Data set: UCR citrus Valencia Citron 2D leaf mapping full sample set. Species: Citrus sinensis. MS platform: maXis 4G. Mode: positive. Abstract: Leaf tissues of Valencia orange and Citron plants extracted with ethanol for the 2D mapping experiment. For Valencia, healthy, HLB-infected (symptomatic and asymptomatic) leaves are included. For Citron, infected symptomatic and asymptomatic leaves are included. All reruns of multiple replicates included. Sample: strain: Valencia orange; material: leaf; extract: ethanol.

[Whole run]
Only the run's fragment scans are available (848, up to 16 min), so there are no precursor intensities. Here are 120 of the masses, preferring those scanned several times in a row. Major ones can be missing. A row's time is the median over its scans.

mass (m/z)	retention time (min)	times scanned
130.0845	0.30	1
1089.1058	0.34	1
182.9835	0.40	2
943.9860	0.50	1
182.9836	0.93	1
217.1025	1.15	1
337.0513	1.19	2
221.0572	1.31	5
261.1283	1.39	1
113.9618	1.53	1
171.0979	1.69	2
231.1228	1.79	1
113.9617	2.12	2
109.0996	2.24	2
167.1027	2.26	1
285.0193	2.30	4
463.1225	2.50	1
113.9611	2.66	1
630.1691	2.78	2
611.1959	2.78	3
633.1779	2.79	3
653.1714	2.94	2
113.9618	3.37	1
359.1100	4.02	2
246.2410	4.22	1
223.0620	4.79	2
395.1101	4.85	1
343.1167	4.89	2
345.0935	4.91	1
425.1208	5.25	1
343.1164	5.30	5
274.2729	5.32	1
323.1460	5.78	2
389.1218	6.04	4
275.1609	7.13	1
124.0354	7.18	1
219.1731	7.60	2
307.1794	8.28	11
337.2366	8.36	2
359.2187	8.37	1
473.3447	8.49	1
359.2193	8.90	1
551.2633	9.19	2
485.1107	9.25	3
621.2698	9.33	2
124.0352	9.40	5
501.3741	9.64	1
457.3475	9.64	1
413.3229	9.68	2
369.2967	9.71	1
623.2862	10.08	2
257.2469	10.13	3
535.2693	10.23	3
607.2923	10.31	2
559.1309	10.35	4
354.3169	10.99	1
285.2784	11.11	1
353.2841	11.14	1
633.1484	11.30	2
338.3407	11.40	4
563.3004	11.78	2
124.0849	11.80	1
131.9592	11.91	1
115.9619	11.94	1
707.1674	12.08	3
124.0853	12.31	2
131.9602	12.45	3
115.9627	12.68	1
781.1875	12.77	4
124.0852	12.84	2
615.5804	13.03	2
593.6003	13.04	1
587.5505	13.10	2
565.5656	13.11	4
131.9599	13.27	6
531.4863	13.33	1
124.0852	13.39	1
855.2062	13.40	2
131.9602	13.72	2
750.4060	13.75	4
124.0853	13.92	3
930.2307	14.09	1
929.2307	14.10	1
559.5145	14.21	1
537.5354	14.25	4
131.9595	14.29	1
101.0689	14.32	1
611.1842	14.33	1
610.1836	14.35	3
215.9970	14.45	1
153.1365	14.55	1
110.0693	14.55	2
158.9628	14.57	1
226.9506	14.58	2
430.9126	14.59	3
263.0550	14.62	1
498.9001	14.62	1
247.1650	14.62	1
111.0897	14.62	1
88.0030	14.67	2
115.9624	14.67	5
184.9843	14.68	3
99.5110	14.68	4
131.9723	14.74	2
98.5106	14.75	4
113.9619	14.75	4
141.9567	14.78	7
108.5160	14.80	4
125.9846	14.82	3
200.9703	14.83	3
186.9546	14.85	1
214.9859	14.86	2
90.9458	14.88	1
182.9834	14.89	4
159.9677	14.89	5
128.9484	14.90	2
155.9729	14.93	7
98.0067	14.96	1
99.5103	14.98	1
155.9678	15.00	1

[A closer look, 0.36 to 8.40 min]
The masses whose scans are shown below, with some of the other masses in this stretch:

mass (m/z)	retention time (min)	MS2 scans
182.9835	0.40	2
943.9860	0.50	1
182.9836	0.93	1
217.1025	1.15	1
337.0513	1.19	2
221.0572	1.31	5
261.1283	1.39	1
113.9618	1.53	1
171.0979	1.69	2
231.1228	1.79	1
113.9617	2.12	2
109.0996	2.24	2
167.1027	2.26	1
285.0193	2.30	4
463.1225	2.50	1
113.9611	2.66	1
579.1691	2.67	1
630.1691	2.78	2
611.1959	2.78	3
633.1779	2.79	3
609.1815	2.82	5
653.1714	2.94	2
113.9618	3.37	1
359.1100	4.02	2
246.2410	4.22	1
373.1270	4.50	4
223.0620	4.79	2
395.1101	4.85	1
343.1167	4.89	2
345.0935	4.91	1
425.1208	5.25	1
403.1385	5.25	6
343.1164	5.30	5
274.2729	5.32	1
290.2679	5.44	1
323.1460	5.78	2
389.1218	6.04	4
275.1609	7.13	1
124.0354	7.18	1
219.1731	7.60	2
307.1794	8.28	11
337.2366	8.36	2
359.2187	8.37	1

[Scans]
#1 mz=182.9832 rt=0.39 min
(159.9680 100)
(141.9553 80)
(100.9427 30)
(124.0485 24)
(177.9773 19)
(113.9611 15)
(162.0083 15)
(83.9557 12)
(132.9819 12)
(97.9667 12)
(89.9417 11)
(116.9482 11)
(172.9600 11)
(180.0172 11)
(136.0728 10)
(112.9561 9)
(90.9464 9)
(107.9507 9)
Likely inorganic or metal-containing ion.

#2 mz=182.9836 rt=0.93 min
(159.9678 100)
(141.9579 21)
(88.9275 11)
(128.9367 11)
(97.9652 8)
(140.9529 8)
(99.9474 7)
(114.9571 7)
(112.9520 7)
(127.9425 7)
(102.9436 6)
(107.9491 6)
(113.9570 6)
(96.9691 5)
Likely inorganic or metal-containing ion.

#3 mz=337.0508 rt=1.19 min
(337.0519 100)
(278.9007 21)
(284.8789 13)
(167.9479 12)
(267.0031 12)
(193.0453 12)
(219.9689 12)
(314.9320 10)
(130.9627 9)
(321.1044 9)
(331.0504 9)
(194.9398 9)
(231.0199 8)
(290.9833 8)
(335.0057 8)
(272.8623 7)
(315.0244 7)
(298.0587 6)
Tentative composition C16H15Cl2N2O2+. A better scan would help confirm this.

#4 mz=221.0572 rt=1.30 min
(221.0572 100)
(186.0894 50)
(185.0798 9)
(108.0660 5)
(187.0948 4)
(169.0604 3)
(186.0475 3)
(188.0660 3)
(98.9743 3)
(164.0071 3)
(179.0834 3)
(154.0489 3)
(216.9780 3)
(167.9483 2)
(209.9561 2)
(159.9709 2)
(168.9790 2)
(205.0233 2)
C10H10ClN4+; most likely C10H9ClN4 as [M+H]+. No structure assigned. A better scan would help confirm this.
Peak assignments: 221.0572 = precursor; 98.9743 = C3ClN2+

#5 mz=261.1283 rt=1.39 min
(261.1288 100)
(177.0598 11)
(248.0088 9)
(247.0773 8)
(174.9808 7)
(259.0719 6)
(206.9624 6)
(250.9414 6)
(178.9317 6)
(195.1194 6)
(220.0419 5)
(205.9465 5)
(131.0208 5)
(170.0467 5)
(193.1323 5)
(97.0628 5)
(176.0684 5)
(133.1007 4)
No confident match or formula.

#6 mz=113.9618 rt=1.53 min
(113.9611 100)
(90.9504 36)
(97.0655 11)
Likely inorganic or metal-containing ion. A better scan would help confirm this.

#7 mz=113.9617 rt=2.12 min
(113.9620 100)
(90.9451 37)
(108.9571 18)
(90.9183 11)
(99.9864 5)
Likely inorganic or metal-containing ion. A better scan would help confirm this.

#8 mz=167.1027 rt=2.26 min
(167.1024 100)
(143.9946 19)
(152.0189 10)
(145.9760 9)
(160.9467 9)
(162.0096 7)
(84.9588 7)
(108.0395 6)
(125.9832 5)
Tentative composition C6H11N6+. A better scan would help confirm this.

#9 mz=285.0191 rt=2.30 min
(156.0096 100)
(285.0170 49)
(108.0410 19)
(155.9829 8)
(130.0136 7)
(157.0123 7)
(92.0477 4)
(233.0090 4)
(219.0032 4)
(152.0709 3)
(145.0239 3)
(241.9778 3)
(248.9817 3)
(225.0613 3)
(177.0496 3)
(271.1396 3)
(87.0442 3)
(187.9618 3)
Tentatively Sulfachloropyridazine, Nc1ccc(S(=O)(=O)Nc2ccc(Cl)nn2)cc1 (C10H9ClN4O2S, [M+H]+).
Chance of each structure for C10H9ClN4O2S [M+H]+: Sulfachloropyridazine, Nc1ccc(S(=O)(=O)Nc2ccc(Cl)nn2)cc1: 0.62; something else: 0.38

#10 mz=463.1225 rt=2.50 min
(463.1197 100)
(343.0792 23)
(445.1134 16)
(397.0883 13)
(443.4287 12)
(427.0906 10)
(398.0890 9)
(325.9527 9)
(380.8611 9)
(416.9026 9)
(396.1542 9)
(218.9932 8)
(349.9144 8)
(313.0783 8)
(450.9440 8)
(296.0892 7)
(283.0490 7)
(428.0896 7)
Tentative composition C22H23O11+.

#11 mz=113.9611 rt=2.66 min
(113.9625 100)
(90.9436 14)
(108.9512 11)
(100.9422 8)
Likely inorganic or metal-containing ion. A better scan would help confirm this.

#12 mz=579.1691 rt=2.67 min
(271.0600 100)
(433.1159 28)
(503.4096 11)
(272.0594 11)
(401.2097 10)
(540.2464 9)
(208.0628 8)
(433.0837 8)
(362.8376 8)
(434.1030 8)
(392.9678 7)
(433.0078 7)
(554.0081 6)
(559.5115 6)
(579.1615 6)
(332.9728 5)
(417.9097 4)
[M+H]+ of C27H30O14; a weak lead is Rhoifolin, CC1OC(OC2C(Oc3cc(O)c4c(=O)cc(-c5ccc(O)cc5)oc4c3)OC(CO)C(O)C2O)C(O)C(O)C1O or something close to it. Likely class: Flavonoids. A better scan would help confirm this.
Peak assignments: 271.0600 = C15H11O5+
Chance of each structure for C27H30O14 [M+H]+: Rhoifolin, CC1OC(OC2C(Oc3cc(O)c4c(=O)cc(-c5ccc(O)cc5)oc4c3)OC(CO)C(O)C2O)C(O)C(O)C1O: 0.08; Isorhoifolin, CC1OC(OCC2OC(Oc3cc(O)c4c(=O)cc(-c5ccc(O)cc5)oc4c3)C(O)C(O)C2O)C(O)C(O)C1O: 0.03; CC1OC(OC2C(Oc3c(O)cc4oc(-c5ccccc5)cc(=O)c4c3O)OC(CO)C(O)C2O)C(O)C(O)C1O: 0.03; something else: 0.86

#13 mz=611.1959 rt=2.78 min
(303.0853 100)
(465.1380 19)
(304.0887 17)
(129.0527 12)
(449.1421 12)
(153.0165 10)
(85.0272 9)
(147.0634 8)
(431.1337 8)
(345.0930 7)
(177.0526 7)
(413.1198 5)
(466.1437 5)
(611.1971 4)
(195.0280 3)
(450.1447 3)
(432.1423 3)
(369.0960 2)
C28H34O15, seen as [M+H]+. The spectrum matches Hesperidin, COc1ccc(C2CC(=O)c3c(O)cc(OC4OC(COC5OC(C)C(O)C(O)C5O)C(O)C(O)C4O)cc3O2)cc1O (MSI level 2). Isomers are not excluded. Class: Phenylpropanoids and polyketides > Flavonoids.
Peak assignments: 611.1971 = precursor; 465.1380 = C22H25O11+; 449.1421 = C22H25O10+; 431.1337 = C22H23O9+; 413.1198 = C22H21O8+; 369.0960 = C20H17O7+; 345.0930 = C18H17O7+; 303.0853 = C16H15O6+; 195.0280 = C9H7O5+; 177.0526 = C10H9O3+; 153.0165 = C7H5O4+; 147.0634 = C6H11O4+; 85.0272 = C4H5O2+

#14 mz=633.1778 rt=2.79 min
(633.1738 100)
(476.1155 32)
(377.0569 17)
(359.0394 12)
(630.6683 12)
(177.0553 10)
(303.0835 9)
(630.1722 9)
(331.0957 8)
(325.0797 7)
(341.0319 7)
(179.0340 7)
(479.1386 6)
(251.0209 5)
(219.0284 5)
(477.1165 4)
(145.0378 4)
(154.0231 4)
Elutes with scan 13, and together they fit one molecule, C28H34O15, as [M+H]+ there and [M+Na]+ here. The ion is then C28H34NaO15+.
Peak assignments: 633.1738 = precursor; 377.0569 = C10H17O15+; 219.0284 = C11H7O5+; 179.0340 = C9H7O4+; 177.0553 = C10H9O3+

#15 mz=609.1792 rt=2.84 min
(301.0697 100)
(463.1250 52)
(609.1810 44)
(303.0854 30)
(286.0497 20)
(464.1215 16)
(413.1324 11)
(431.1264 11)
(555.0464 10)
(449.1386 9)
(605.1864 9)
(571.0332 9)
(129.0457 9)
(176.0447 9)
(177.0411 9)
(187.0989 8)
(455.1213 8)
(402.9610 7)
Composition C28H33O15+; not identified further. Likely class: Flavonoids.
Peak assignments: 609.1810 = precursor; 463.1250 = C22H23O11+; 303.0854 = C16H15O6+; 301.0697 = C16H13O6+

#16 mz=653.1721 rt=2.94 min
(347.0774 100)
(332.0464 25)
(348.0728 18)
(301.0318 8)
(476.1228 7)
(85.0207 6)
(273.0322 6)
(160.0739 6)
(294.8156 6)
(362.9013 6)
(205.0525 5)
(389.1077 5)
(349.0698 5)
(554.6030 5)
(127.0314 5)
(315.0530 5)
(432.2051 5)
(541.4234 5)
C29H33O17+; most likely C29H32O17 as [M+H]+. No structure assigned. Likely class: Flavonoids.
Peak assignments: 389.1077 = C16H21O11+; 349.0698 = C20H13O6+; 347.0774 = C17H15O8+; 315.0530 = C9H15O12+; 301.0318 = C15H9O7+

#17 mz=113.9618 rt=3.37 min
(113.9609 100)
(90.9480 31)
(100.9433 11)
Likely inorganic or metal-containing ion. A better scan would help confirm this.

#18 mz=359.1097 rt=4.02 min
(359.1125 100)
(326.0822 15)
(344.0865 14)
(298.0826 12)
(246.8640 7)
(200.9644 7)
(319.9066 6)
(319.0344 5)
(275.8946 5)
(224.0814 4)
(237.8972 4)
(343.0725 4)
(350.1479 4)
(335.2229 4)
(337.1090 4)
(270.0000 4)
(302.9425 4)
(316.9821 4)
Composition C19H19O7+; not identified further. A better scan would help confirm this.

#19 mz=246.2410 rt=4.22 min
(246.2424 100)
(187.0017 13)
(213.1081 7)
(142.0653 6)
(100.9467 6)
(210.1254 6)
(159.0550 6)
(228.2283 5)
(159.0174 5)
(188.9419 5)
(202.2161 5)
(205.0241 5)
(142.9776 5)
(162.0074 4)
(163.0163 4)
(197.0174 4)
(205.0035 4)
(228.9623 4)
Tentative composition C14H32NO2+. A better scan would help confirm this.

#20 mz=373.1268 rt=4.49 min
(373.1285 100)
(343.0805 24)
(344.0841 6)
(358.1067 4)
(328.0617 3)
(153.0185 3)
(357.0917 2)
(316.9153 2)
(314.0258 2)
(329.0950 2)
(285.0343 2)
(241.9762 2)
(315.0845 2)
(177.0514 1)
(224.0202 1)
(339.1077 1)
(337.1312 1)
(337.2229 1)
C20H21O7+; most likely C20H20O7 as [M+H]+. No structure assigned.
Peak assignments: 373.1285 = precursor; 343.0805 = C18H15O7+; 315.0845 = C17H15O6+; 153.0185 = C7H5O4+

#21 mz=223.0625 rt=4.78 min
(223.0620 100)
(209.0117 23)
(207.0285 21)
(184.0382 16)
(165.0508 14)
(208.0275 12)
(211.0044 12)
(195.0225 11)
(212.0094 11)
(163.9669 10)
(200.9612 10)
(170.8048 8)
Likely siloxane background ion. A better scan would help confirm this.

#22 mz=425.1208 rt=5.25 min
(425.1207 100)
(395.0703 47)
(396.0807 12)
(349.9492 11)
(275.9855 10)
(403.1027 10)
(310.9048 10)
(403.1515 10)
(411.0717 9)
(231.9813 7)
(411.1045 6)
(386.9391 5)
C21H22NaO8+; most likely C21H22O8 as [M+Na]+. No structure assigned. Likely class: Flavonoids.
Peak assignments: 425.1207 = precursor; 411.1045 = C20H20NaO8+; 395.0703 = C19H16NaO8+

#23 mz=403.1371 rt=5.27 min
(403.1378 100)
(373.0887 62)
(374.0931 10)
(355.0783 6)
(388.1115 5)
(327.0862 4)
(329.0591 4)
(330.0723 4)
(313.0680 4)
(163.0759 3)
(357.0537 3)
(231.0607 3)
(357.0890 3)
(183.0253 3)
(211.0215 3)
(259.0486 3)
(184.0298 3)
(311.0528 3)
Elutes with scan 22, and together they fit one molecule, C21H22O8, as [M+Na]+ there and [M+H]+ here. Level 3: C21H22O8 | [M+H]+ | Nobiletin or isomer | COc1ccc(-c2cc(=O)c3c(OC)c(OC)c(OC)c(OC)c3o2)cc1OC. Belongs to Phenylpropanoids and polyketides / Flavonoids.
Peak assignments: 403.1378 = precursor; 373.0887 = C19H17O8+; 355.0783 = C19H15O7+; 327.0862 = C18H15O6+; 313.0680 = C17H13O6+; 211.0215 = C9H7O6+

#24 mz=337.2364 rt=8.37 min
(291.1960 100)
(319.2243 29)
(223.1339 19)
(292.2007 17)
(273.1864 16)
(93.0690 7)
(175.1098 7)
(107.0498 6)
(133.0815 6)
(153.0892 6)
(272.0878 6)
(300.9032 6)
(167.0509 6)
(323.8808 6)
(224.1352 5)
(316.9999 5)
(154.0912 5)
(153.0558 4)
C20H33O4+; most likely C20H32O4 as [M+H]+. No structure assigned.
Peak assignments: 319.2243 = C20H31O3+; 291.1960 = C18H27O3+; 273.1864 = C18H25O2+; 223.1339 = C13H19O3+; 175.1098 = C12H15O+; 153.0892 = C9H13O2+; 107.0498 = C7H7O+; 93.0690 = C7H9+

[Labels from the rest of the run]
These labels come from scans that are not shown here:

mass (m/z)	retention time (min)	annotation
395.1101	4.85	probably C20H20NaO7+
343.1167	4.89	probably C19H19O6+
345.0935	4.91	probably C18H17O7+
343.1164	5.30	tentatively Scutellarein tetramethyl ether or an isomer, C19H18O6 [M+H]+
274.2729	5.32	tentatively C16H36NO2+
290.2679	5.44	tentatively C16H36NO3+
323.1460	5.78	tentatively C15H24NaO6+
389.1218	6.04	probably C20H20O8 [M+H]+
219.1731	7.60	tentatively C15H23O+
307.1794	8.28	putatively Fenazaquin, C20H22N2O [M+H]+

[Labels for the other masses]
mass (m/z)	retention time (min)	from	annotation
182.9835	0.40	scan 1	probably an inorganic or metal-containing ion
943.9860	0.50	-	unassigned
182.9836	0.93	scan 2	probably an inorganic or metal-containing ion
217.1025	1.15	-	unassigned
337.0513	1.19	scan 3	tentatively C16H15Cl2N2O2+
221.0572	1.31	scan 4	probably C10H9ClN4 [M+H]+
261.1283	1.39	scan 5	unassigned
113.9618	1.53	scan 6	probably an inorganic or metal-containing ion
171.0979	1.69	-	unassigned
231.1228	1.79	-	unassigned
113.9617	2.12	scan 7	probably an inorganic or metal-containing ion
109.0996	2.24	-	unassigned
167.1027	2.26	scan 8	tentatively C6H11N6+
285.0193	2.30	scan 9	tentatively Sulfachloropyridazine, C10H9ClN4O2S [M+H]+, often an added standard
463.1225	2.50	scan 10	tentatively C22H23O11+
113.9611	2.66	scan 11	probably an inorganic or metal-containing ion
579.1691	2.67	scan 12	tentatively Rhoifolin or an isomer, C27H30O14 [M+H]+
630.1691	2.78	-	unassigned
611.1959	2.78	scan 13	putatively Hesperidin or an isomer, C28H34O15 [M+H]+
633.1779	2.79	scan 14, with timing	probably [M+Na]+ of the molecule that gives 611.1959 (putatively Hesperidin or an isomer)
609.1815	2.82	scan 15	C28H33O15+
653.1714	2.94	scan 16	probably C29H32O17 [M+H]+
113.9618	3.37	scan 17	probably an inorganic or metal-containing ion
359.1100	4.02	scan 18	probably C19H19O7+
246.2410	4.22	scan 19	tentatively C14H32NO2+
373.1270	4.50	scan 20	probably C20H20O7 [M+H]+
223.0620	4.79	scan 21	probably a siloxane background ion
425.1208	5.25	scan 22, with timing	probably [M+Na]+ of the molecule that gives 403.1385 (tentatively Nobiletin or an isomer)
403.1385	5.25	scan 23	tentatively Nobiletin or an isomer, C21H22O8 [M+H]+
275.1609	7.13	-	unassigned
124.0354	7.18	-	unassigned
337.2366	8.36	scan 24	probably C20H32O4 [M+H]+
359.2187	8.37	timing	probably [M+Na]+ of the molecule that gives 337.2366 (C20H32O4)

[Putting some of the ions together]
- At 2.78 min, 2 masses probably come from one molecule, putatively Hesperidin or an isomer (C28H34O15): 611.1959 [M+H]+ and 633.1779 [M+Na]+.
- At 5.25 min, 2 masses probably come from one molecule, tentatively Nobiletin or an isomer (C21H22O8): 403.1385 [M+H]+ and 425.1208 [M+Na]+.
- At 8.36 min, 2 masses probably come from one molecule, C20H32O4: 337.2366 [M+H]+ and 359.2187 [M+Na]+.